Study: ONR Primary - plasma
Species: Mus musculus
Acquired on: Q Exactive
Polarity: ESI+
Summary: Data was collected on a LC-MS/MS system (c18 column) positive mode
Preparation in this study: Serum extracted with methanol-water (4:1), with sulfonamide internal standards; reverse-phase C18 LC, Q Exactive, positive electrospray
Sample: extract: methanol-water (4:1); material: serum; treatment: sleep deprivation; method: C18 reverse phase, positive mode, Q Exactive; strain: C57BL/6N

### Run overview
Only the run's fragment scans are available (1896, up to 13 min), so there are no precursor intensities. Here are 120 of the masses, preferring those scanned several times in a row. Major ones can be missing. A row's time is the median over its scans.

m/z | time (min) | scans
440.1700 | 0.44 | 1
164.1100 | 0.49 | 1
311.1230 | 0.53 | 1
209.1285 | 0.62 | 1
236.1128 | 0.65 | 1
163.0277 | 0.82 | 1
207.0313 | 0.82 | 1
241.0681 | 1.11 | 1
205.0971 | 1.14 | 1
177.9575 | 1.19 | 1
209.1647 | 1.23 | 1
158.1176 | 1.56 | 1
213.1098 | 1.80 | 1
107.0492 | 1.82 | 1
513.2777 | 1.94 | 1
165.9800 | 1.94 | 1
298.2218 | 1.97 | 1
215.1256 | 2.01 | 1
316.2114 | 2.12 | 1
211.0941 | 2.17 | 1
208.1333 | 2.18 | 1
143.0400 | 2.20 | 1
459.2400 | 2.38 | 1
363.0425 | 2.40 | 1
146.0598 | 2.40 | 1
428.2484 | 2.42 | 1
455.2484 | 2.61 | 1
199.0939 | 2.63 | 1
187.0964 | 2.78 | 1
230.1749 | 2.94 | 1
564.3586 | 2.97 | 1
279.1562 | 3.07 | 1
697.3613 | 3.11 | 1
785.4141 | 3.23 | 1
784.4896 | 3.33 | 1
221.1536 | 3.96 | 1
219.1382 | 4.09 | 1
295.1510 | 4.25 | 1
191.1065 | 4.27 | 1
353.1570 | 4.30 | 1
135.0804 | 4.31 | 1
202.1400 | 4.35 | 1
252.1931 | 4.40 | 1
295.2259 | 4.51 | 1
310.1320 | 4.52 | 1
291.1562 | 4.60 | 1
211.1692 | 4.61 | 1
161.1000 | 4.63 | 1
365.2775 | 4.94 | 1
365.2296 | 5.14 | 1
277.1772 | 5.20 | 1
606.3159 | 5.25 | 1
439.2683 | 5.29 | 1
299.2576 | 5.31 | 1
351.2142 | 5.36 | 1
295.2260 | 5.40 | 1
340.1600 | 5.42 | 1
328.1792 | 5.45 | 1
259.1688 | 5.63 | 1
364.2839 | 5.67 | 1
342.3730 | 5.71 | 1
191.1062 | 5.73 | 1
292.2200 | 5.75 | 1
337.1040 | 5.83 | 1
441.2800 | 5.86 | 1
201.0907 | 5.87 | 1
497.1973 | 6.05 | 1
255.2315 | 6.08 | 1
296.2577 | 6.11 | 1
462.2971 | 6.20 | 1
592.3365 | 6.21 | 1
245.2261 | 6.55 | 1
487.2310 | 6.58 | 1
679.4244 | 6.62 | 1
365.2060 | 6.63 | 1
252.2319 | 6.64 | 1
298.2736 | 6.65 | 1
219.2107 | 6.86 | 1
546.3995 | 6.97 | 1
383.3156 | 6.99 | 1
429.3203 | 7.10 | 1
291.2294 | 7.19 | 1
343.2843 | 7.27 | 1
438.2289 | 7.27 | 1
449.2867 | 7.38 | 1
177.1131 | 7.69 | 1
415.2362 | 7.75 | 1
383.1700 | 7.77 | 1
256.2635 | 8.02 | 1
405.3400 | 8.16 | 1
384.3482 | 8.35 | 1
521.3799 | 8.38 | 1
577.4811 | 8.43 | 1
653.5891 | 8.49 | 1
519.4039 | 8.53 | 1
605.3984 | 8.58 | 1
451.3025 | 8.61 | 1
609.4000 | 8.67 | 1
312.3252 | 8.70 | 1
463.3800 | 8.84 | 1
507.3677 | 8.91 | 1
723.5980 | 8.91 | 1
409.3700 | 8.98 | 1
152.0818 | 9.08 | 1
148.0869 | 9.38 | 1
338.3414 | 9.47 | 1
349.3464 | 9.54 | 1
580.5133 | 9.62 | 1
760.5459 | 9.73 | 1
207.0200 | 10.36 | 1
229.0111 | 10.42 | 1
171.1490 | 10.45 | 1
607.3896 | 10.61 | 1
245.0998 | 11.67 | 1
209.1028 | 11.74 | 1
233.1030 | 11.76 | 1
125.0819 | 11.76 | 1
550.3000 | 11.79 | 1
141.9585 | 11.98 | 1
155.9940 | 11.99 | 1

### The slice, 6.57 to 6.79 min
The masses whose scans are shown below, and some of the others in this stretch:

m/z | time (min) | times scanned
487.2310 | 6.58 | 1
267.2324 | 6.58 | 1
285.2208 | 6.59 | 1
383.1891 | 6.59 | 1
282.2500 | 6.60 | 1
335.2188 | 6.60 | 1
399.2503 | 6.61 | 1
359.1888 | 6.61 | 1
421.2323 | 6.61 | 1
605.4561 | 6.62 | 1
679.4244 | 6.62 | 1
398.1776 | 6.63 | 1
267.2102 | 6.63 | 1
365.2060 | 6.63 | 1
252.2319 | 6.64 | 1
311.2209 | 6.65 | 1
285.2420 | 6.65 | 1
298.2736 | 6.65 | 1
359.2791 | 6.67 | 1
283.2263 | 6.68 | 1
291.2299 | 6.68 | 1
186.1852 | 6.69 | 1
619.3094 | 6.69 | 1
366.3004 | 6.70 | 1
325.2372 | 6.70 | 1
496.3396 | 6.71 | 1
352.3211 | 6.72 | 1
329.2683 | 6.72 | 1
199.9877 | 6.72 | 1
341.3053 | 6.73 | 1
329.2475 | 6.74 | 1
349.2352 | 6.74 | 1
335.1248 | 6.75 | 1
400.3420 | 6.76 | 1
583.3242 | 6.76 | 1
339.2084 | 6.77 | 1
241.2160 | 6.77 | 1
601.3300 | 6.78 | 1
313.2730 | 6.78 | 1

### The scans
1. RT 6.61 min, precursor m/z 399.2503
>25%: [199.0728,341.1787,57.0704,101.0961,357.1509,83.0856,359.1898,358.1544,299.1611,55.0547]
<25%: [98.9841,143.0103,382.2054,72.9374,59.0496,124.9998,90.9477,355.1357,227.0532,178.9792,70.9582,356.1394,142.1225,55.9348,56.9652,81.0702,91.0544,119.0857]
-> [M+H]+ of C18H39O7P; best candidate, uncertain: Tri(butoxyethyl)phosphate, CCCCOCCOP(=O)(OCCOCCCC)OCCOCCCC. Confidence 0.65. Likely class: Organic phosphoric acids and derivatives.
Peak assignments:
m/z 299.1611 C12H28O6P+ loss of C6H12O
m/z 199.0728 C6H16O5P+
m/z 143.0103 C2H8O5P+
m/z 124.9998 C2H6O4P+
m/z 119.0857 C9H11+
m/z 101.0961 C6H13O+
m/z 98.9841 H4O4P+
m/z 91.0544 C7H7+
m/z 83.0856 C6H11+
m/z 81.0702 C6H9+
m/z 59.0496 C3H7O+
m/z 57.0704 C4H9+
m/z 55.0547 C4H7+
Ranked candidates for C18H39O7P [M+H]+:
Tri(butoxyethyl)phosphate, CCCCOCCOP(=O)(OCCOCCCC)OCCOCCCC, p=65%
tris(2-butan-2-yloxyethyl) phosphate, CCC(C)OCCOP(=O)(OCCOC(C)CC)OCCOC(C)CC, p=5%
tris[2-(2-methylpropoxy)ethyl] phosphate, CC(C)COCCOP(=O)(OCCOCC(C)C)OCCOCC(C)C, p=5%
something else, p=25%

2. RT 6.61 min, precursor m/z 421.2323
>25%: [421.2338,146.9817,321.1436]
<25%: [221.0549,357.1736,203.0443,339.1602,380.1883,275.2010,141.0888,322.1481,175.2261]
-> Appears at about the same time as scan 1, and the two masses fit one molecule, C18H39O7P, as [M+H]+ there and [M+Na]+ here. So this ion is probably C18H39NaO7P+.
Peak assignments:
m/z 421.2338 C18H39NaO7P+ (precursor)
m/z 321.1436 C12H27NaO6P+ loss of C6H12O
m/z 221.0549 C6H15NaO5P+
m/z 203.0443 C6H13NaO4P+
m/z 146.9817 C2H5NaO4P+
Ranked candidates for C18H39O7P [M+Na]+:
Tri(butoxyethyl)phosphate, CCCCOCCOP(=O)(OCCOCCCC)OCCOCCCC, p=17%
something else, p=83%

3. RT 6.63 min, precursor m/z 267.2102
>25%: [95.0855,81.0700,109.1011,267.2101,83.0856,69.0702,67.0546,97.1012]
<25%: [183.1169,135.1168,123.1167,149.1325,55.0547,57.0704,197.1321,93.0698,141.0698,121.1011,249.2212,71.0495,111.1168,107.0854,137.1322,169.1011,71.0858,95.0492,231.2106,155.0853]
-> Composition C20H27+; not identified further. Confidence 1.00.
Peak assignments:
m/z 267.2101 C20H27+ (precursor)
m/z 197.1321 C15H17+ loss of C5H10
m/z 183.1169 C14H15+ loss of C6H12
m/z 169.1011 C13H13+ loss of C7H14
m/z 155.0853 C12H11+ loss of C8H16
m/z 149.1325 C11H17+ loss of C9H10
m/z 141.0698 C11H9+ loss of C9H18
m/z 137.1322 C10H17+ loss of C10H10
m/z 135.1168 C10H15+ loss of C10H12
m/z 123.1167 C9H15+ loss of C11H12
m/z 121.1011 C9H13+ loss of C11H14
m/z 111.1168 C8H15+ loss of C12H12
m/z 109.1011 C8H13+ loss of C12H14
m/z 107.0854 C8H11+ loss of C12H16
m/z 97.1012 C7H13+ loss of C13H14
m/z 95.0855 C7H11+ loss of C13H16
m/z 93.0698 C7H9+ loss of C13H18
m/z 83.0856 C6H11+ loss of C14H16
m/z 81.0700 C6H9+ loss of C14H18
m/z 71.0858 C5H11+ loss of C15H16
m/z 69.0702 C5H9+ loss of C15H18
m/z 67.0546 C5H7+
m/z 57.0704 C4H9+
m/z 55.0547 C4H7+

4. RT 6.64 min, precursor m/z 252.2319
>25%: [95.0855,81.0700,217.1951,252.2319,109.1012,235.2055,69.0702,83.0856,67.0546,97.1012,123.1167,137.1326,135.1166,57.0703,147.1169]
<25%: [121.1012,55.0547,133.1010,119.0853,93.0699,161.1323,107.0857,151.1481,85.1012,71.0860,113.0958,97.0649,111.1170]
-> Composition C16H30NO+; not identified further. Confidence 1.00. Likely class: Fatty Acyls.
Peak assignments:
m/z 252.2319 C16H30NO+ (precursor)
m/z 235.2055 C16H27O+ loss of NH3
m/z 217.1951 C16H25+ loss of H2O + NH3
m/z 151.1481 C11H19+ loss of C5H11NO
m/z 137.1326 C10H17+ loss of C6H13NO
m/z 135.1166 C10H15+ loss of C6H15NO
m/z 133.1010 C10H13+
m/z 123.1167 C9H15+ loss of C7H15NO
m/z 121.1012 C9H13+ loss of C7H17NO
m/z 119.0853 C9H11+
m/z 113.0958 C7H13O+ loss of C9H17N
m/z 111.1170 C8H15+ loss of C8H15NO
m/z 109.1012 C8H13+ loss of C8H17NO
m/z 107.0857 C8H11+ loss of C8H19NO
m/z 97.1012 C7H13+ loss of C9H17NO
m/z 97.0649 C6H9O+ loss of C10H21N
m/z 95.0855 C7H11+ loss of C9H19NO
m/z 93.0699 C7H9+ loss of C9H21NO
m/z 85.1012 C6H13+ loss of C10H17NO
m/z 83.0856 C6H11+ loss of C10H19NO
m/z 81.0700 C6H9+ loss of C10H21NO
m/z 71.0860 C5H11+ loss of C11H19NO
m/z 69.0702 C5H9+ loss of C11H21NO
m/z 67.0546 C5H7+ loss of C11H23NO
m/z 57.0703 C4H9+ loss of C12H21NO
m/z 55.0547 C4H7+ loss of C12H23NO

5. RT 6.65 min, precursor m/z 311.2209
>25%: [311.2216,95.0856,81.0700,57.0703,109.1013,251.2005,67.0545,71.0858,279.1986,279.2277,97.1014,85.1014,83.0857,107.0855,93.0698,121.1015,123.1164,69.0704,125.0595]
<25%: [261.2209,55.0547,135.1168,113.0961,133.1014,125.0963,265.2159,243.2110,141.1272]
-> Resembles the [M+H-H2O]+ spectrum of 8-hydroxy-8-(3-octyloxiran-2-yl)octanoic acid (CCCCCCCCC1OC1C(O)CCCCCCC(=O)O, m/z 297.2424); the precursor differs by +O -H2. Ion formula C18H31O4+. Most simply CH2 oxidized to a carbonyl, position undetermined. Treat the relationship as a lead only.
Peak assignments:
m/z 311.2216 C18H31O4+ (precursor)
m/z 265.2159 C17H29O2+ loss of CH2O2
m/z 141.1272 C9H17O+ loss of C9H14O3
m/z 135.1168 C10H15+ loss of C8H16O4
m/z 125.0963 C8H13O+ loss of C10H18O3
m/z 125.0595 C7H9O2+ loss of C11H22O2
m/z 123.1164 C9H15+ loss of C9H16O4
m/z 121.1015 C9H13+ loss of C9H18O4
m/z 109.1013 C8H13+
m/z 107.0855 C8H11+
m/z 97.1014 C7H13+
m/z 95.0856 C7H11+
m/z 93.0698 C7H9+
m/z 85.1014 C6H13+
m/z 83.0857 C6H11+
m/z 81.0700 C6H9+
m/z 71.0858 C5H11+
m/z 69.0704 C5H9+
m/z 67.0545 C5H7+
m/z 57.0703 C4H9+
m/z 55.0547 C4H7+

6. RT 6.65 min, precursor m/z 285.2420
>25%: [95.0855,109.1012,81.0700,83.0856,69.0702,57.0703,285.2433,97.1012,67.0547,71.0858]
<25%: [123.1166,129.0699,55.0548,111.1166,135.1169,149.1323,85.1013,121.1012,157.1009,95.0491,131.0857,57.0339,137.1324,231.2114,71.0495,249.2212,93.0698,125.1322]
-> Composition C17H33O3+; not identified further. Confidence 0.99.
Peak assignments:
m/z 285.2433 C17H33O3+ (precursor)
m/z 249.2212 C17H29O+ loss of 2 H2O
m/z 231.2114 C17H27+ loss of 3 H2O
m/z 149.1323 C11H17+
m/z 137.1324 C10H17+ loss of C7H16O3
m/z 135.1169 C10H15+
m/z 131.0857 C10H11+
m/z 125.1322 C9H17+ loss of C8H16O3
m/z 123.1166 C9H15+ loss of C8H18O3
m/z 121.1012 C9H13+
m/z 111.1166 C8H15+ loss of C9H18O3
m/z 109.1012 C8H13+ loss of C9H20O3
m/z 97.1012 C7H13+ loss of C10H20O3
m/z 95.0855 C7H11+ loss of C10H22O3
m/z 95.0491 C6H7O+
m/z 93.0698 C7H9+
m/z 85.1013 C6H13+
m/z 83.0856 C6H11+
m/z 81.0700 C6H9+
m/z 71.0858 C5H11+
m/z 71.0495 C4H7O+
m/z 69.0702 C5H9+
m/z 67.0547 C5H7+
m/z 57.0703 C4H9+
m/z 57.0339 C3H5O+
m/z 55.0548 C4H7+

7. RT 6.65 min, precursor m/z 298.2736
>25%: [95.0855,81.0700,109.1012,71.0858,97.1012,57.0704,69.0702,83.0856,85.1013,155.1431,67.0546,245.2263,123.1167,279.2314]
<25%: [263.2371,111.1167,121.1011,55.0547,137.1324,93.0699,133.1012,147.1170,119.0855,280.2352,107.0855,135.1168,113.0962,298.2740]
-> Composition C18H36NO2+; not identified further. Confidence 1.00.
Peak assignments:
m/z 298.2740 C18H36NO2+ (precursor)
m/z 263.2371 C18H31O+ loss of H2O + NH3
m/z 245.2263 C18H29+ loss of 2 H2O + NH3
m/z 155.1431 C10H19O+ loss of C8H17NO
m/z 147.1170 C11H15+
m/z 137.1324 C10H17+ loss of C8H19NO2
m/z 135.1168 C10H15+
m/z 133.1012 C10H13+
m/z 123.1167 C9H15+ loss of C9H21NO2
m/z 121.1011 C9H13+
m/z 119.0855 C9H11+
m/z 113.0962 C7H13O+ loss of C11H23NO
m/z 111.1167 C8H15+ loss of C10H21NO2
m/z 109.1012 C8H13+ loss of C10H23NO2
m/z 107.0855 C8H11+
m/z 97.1012 C7H13+
m/z 95.0855 C7H11+
m/z 93.0699 C7H9+
m/z 85.1013 C6H13+
m/z 83.0856 C6H11+
m/z 81.0700 C6H9+
m/z 71.0858 C5H11+
m/z 69.0702 C5H9+
m/z 67.0546 C5H7+
m/z 57.0704 C4H9+
m/z 55.0547 C4H7+

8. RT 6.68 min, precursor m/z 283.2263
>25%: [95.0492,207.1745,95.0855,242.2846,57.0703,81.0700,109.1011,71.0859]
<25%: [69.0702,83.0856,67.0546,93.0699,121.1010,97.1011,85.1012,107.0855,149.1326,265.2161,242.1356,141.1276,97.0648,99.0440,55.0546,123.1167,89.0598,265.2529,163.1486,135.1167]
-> Composition C17H31O3+; not identified further. Confidence 0.95.
Peak assignments:
m/z 265.2161 C17H29O2+ loss of H2O
m/z 207.1745 C14H23O+ loss of C3H8O2
m/z 163.1486 C12H19+ loss of C5H12O3
m/z 149.1326 C11H17+ loss of C6H14O3
m/z 141.1276 C9H17O+ loss of C8H14O2
m/z 135.1167 C10H15+ loss of C7H16O3
m/z 123.1167 C9H15+ loss of C8H16O3
m/z 121.1010 C9H13+ loss of C8H18O3
m/z 109.1011 C8H13+ loss of C9H18O3
m/z 107.0855 C8H11+ loss of C9H20O3
m/z 99.0440 C5H7O2+ loss of C12H24O
m/z 97.1011 C7H13+ loss of C10H18O3
m/z 97.0648 C6H9O+ loss of C11H22O2
m/z 95.0855 C7H11+ loss of C10H20O3
m/z 95.0492 C6H7O+ loss of C11H24O2
m/z 93.0699 C7H9+ loss of C10H22O3
m/z 85.1012 C6H13+ loss of C11H18O3
m/z 83.0856 C6H11+
m/z 81.0700 C6H9+
m/z 71.0859 C5H11+
m/z 69.0702 C5H9+
m/z 67.0546 C5H7+
m/z 57.0703 C4H9+
m/z 55.0546 C4H7+
Ranked candidates for C17H30O3 [M+H]+:
heptadecane-2,5,8-trione, CCCCCCCCCC(=O)CCC(=O)CCC(C)=O, p=11%
something else, p=89%

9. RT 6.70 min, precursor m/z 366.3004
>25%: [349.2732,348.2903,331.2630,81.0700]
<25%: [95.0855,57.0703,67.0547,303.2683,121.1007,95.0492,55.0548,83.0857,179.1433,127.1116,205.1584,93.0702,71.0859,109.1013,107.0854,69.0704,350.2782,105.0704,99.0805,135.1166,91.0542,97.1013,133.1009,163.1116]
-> Composition C22H40NO3+; not identified further. Confidence 0.99.
Peak assignments:
m/z 349.2732 C22H37O3+ loss of NH3
m/z 348.2903 C22H38NO2+ loss of H2O
m/z 331.2630 C22H35O2+ loss of H2O + NH3
m/z 303.2683 C21H35O+ loss of CH5NO2
m/z 205.1584 C14H21O+ loss of C8H19NO2
m/z 179.1433 C12H19O+ loss of C10H21NO2
m/z 163.1116 C11H15O+
m/z 135.1166 C10H15+
m/z 133.1009 C10H13+
m/z 127.1116 C8H15O+
m/z 121.1007 C9H13+
m/z 109.1013 C8H13+
m/z 107.0854 C8H11+
m/z 105.0704 C8H9+
m/z 99.0805 C6H11O+
m/z 97.1013 C7H13+
m/z 95.0855 C7H11+
m/z 95.0492 C6H7O+
m/z 93.0702 C7H9+
m/z 91.0542 C7H7+
m/z 83.0857 C6H11+
m/z 81.0700 C6H9+
m/z 71.0859 C5H11+
m/z 69.0704 C5H9+
m/z 67.0547 C5H7+
m/z 57.0703 C4H9+
m/z 55.0548 C4H7+

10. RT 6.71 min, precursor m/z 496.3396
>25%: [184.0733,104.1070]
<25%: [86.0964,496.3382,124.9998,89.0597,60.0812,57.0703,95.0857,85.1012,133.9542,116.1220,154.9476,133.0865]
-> Level 3: LPC 16:0 | C24H50NO7P | [M+H]+.
Peak assignments:
m/z 496.3382 C24H51NO7P+ (precursor)
m/z 184.0733 C5H15NO4P+
m/z 124.9998 C2H6O4P+
m/z 104.1070 C5H14NO+
m/z 86.0964 C5H12N+

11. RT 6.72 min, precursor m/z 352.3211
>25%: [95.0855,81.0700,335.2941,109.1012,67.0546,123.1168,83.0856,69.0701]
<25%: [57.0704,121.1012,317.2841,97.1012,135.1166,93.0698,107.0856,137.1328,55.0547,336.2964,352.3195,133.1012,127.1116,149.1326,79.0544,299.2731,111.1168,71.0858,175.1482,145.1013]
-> C22H42NO2+; most likely C22H38O2 as [M+NH4]+. No structure assigned. Confidence 0.92. Likely class: Fatty Acyls.
Peak assignments:
m/z 352.3195 C22H42NO2+ (precursor)
m/z 335.2941 C22H39O2+ loss of NH3
m/z 317.2841 C22H37O+ loss of H2O + NH3
m/z 299.2731 C22H35+ loss of 2 H2O + NH3
m/z 175.1482 C13H19+
m/z 149.1326 C11H17+
m/z 145.1013 C11H13+
m/z 137.1328 C10H17+
m/z 135.1166 C10H15+
m/z 133.1012 C10H13+
m/z 127.1116 C8H15O+
m/z 123.1168 C9H15+
m/z 121.1012 C9H13+
m/z 111.1168 C8H15+
m/z 109.1012 C8H13+
m/z 107.0856 C8H11+
m/z 97.1012 C7H13+
m/z 95.0855 C7H11+
m/z 93.0698 C7H9+
m/z 83.0856 C6H11+
m/z 81.0700 C6H9+
m/z 79.0544 C6H7+
m/z 71.0858 C5H11+
m/z 69.0701 C5H9+
m/z 67.0546 C5H7+
m/z 57.0704 C4H9+
m/z 55.0547 C4H7+

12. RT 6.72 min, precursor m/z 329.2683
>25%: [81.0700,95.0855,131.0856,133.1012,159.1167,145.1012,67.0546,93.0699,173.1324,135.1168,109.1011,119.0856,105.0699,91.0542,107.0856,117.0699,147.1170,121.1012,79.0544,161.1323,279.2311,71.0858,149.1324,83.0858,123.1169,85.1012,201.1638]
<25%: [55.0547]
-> Composition C19H37O4+; not identified further. Confidence 0.99.
Peak assignments:
m/z 279.2311 C18H31O2+
m/z 173.1324 C13H17+
m/z 161.1323 C12H17+
m/z 159.1167 C12H15+
m/z 149.1324 C11H17+
m/z 147.1170 C11H15+
m/z 145.1012 C11H13+
m/z 135.1168 C10H15+
m/z 133.1012 C10H13+
m/z 131.0856 C10H11+
m/z 123.1169 C9H15+
m/z 121.1012 C9H13+
m/z 119.0856 C9H11+
m/z 117.0699 C9H9+
m/z 109.1011 C8H13+
m/z 107.0856 C8H11+
m/z 105.0699 C8H9+
m/z 95.0855 C7H11+
m/z 93.0699 C7H9+
m/z 91.0542 C7H7+
m/z 85.1012 C6H13+
m/z 83.0858 C6H11+
m/z 81.0700 C6H9+
m/z 79.0544 C6H7+
m/z 71.0858 C5H11+
m/z 67.0546 C5H7+
m/z 55.0547 C4H7+

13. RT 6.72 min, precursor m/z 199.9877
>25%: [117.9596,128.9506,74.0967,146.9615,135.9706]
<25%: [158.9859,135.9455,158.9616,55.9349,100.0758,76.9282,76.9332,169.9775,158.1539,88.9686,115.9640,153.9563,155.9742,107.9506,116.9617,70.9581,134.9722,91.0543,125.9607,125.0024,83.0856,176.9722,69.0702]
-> Likely inorganic or metal-containing ion. Confidence 0.80.

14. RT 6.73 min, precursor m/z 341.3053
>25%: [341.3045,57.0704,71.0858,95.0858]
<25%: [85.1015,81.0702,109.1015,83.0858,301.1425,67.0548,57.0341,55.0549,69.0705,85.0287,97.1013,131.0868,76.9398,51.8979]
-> Composition C21H41O3+; not identified further. Confidence 1.00. Likely class: Glycerolipids. Possibly formed in the source.
Peak assignments:
m/z 341.3045 C21H41O3+ (precursor)
m/z 109.1015 C8H13+
m/z 97.1013 C7H13+
m/z 95.0858 C7H11+
m/z 85.1015 C6H13+
m/z 85.0287 C4H5O2+
m/z 83.0858 C6H11+
m/z 81.0702 C6H9+
m/z 71.0858 C5H11+
m/z 69.0705 C5H9+
m/z 67.0548 C5H7+
m/z 57.0704 C4H9+
m/z 57.0341 C3H5O+
m/z 55.0549 C4H7+

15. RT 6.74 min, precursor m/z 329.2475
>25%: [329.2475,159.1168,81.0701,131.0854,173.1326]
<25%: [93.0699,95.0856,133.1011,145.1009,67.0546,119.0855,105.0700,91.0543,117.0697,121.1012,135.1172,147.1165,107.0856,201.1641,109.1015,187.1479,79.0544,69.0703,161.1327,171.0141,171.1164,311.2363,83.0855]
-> Composition C22H33O2+; not identified further. Confidence 1.00.
Peak assignments:
m/z 329.2475 C22H33O2+ (precursor)
m/z 311.2363 C22H31O+ loss of H2O
m/z 201.1641 C15H21+ loss of C7H12O2
m/z 187.1479 C14H19+ loss of C8H14O2
m/z 173.1326 C13H17+ loss of C9H16O2
m/z 171.1164 C13H15+ loss of C9H18O2
m/z 161.1327 C12H17+ loss of C10H16O2
m/z 159.1168 C12H15+ loss of C10H18O2
m/z 147.1165 C11H15+ loss of C11H18O2
m/z 145.1009 C11H13+ loss of C11H20O2
m/z 135.1172 C10H15+ loss of C12H18O2
m/z 133.1011 C10H13+ loss of C12H20O2
m/z 131.0854 C10H11+ loss of C12H22O2
m/z 121.1012 C9H13+
m/z 119.0855 C9H11+
m/z 117.0697 C9H9+
m/z 109.1015 C8H13+
m/z 107.0856 C8H11+
m/z 105.0700 C8H9+
m/z 95.0856 C7H11+
m/z 93.0699 C7H9+
m/z 91.0543 C7H7+
m/z 83.0855 C6H11+
m/z 81.0701 C6H9+
m/z 79.0544 C6H7+
m/z 69.0703 C5H9+
m/z 67.0546 C5H7+

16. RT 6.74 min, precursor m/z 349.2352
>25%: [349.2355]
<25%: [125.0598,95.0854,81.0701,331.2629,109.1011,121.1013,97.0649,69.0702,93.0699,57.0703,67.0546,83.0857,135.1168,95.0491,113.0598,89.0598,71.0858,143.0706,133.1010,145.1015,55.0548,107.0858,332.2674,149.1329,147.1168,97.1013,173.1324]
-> Best ion formula, uncertain: C19H34NaO4+. This scan alone may not settle the call. Confidence 0.69.
Peak assignments:
m/z 349.2355 C19H34NaO4+ (precursor)
m/z 173.1324 C13H17+
m/z 149.1329 C11H17+
m/z 147.1168 C11H15+
m/z 145.1015 C11H13+
m/z 143.0706 C7H11O3+
m/z 135.1168 C10H15+
m/z 133.1010 C10H13+
m/z 125.0598 C7H9O2+
m/z 121.1013 C9H13+
m/z 113.0598 C6H9O2+
m/z 109.1011 C8H13+
m/z 107.0858 C8H11+
m/z 97.1013 C7H13+
m/z 97.0649 C6H9O+
m/z 95.0854 C7H11+
m/z 95.0491 C6H7O+
m/z 93.0699 C7H9+
m/z 83.0857 C6H11+
m/z 81.0701 C6H9+
m/z 71.0858 C5H11+
m/z 69.0702 C5H9+
m/z 67.0546 C5H7+
m/z 57.0703 C4H9+
m/z 55.0548 C4H7+

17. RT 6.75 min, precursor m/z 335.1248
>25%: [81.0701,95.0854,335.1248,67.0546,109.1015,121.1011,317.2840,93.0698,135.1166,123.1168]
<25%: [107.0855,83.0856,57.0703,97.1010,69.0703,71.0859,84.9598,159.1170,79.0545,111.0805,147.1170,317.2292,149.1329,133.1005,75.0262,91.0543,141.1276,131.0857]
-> Best ion formula, uncertain: C19H20NaO4+. Another ion of the same compound would help confirm this. Confidence 0.81.
Peak assignments:
m/z 335.1248 C19H20NaO4+ (precursor)
m/z 159.1170 C12H15+ loss of C7H5NaO4
m/z 149.1329 C11H17+ loss of C8H3NaO4
m/z 147.1170 C11H15+ loss of C8H5NaO4
m/z 135.1166 C10H15+
m/z 133.1005 C10H13+
m/z 131.0857 C10H11+
m/z 123.1168 C9H15+
m/z 121.1011 C9H13+
m/z 111.0805 C7H11O+
m/z 109.1015 C8H13+
m/z 107.0855 C8H11+
m/z 97.1010 C7H13+
m/z 95.0854 C7H11+
m/z 93.0698 C7H9+
m/z 91.0543 C7H7+
m/z 83.0856 C6H11+
m/z 81.0701 C6H9+
m/z 79.0545 C6H7+
m/z 71.0859 C5H11+
m/z 69.0703 C5H9+
m/z 67.0546 C5H7+
m/z 57.0703 C4H9+

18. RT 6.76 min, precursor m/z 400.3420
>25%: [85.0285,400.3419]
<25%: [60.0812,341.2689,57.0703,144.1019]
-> Composition C23H46NO4+; not identified further. Confidence 1.00. Likely class: Fatty Acyls.
Peak assignments:
m/z 400.3419 C23H46NO4+ (precursor)
m/z 341.2689 C20H37O4+ loss of C3H9N
m/z 85.0285 C4H5O2+
m/z 60.0812 C3H10N+

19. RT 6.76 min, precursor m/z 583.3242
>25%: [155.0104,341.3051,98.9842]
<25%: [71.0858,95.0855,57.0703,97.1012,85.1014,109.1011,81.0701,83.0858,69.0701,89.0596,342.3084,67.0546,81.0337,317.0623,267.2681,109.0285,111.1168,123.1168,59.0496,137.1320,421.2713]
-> Likely the lipid LPI 18:0 (C27H53O12P, [M+H-H2O]+). Confidence 0.81.
Peak assignments:
m/z 341.3051 C21H41O3+
m/z 155.0104 C3H8O5P+
m/z 109.1011 C8H13+
m/z 98.9842 H4O4P+
m/z 97.1012 C7H13+
m/z 95.0855 C7H11+
m/z 89.0596 C4H9O2+
m/z 85.1014 C6H13+
m/z 83.0858 C6H11+
m/z 81.0701 C6H9+
m/z 71.0858 C5H11+
m/z 69.0701 C5H9+
m/z 67.0546 C5H7+
m/z 57.0703 C4H9+

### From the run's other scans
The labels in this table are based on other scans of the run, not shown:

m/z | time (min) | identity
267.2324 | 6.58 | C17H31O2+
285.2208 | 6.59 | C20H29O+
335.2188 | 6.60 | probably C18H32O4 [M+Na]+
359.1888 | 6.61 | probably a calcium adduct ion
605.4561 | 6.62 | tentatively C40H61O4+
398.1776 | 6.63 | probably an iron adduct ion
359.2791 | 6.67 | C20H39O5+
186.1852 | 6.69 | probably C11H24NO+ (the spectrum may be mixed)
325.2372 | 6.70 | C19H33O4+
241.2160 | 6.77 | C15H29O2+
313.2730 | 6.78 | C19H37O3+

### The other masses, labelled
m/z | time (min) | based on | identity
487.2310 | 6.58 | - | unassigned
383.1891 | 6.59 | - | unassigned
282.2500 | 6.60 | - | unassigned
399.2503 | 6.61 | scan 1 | tentatively Tri(butoxyethyl)phosphate, C18H39O7P [M+H]+, usually a lab contaminant
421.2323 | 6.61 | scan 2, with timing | probably [M+Na]+ of the molecule that gives 399.2503 (tentatively Tri(butoxyethyl)phosphate), usually a lab contaminant
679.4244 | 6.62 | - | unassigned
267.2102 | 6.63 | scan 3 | C20H27+
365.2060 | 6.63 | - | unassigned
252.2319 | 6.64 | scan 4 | C16H30NO+
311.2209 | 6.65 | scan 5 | C18H31O4+
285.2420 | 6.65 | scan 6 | C17H33O3+
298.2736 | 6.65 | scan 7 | C18H36NO2+
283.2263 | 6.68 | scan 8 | C17H31O3+
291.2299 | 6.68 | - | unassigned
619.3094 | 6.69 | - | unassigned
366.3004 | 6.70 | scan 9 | C22H40NO3+
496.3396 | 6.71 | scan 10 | LPC 16:0, C24H50NO7P [M+H]+
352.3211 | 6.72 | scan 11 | probably C22H38O2 [M+NH4]+
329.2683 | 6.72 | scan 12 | C19H37O4+
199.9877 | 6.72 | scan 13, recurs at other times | probably an inorganic or metal-containing ion (perhaps background, or a peak's tail)
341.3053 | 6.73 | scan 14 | C21H41O3+
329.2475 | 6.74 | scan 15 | C22H33O2+
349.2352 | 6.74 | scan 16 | tentatively C19H34NaO4+
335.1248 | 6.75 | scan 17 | tentatively C19H20NaO4+
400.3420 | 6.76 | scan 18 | C23H46NO4+
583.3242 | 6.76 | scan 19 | likely LPI 18:0, C27H53O12P [M+H-H2O]+
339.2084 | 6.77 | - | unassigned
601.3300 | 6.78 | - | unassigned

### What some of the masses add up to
- At 6.61 min, 2 masses probably come from one molecule, tentatively Tri(butoxyethyl)phosphate (C18H39O7P), usually a lab contaminant: 399.2503 [M+H]+ and 421.2323 [M+Na]+.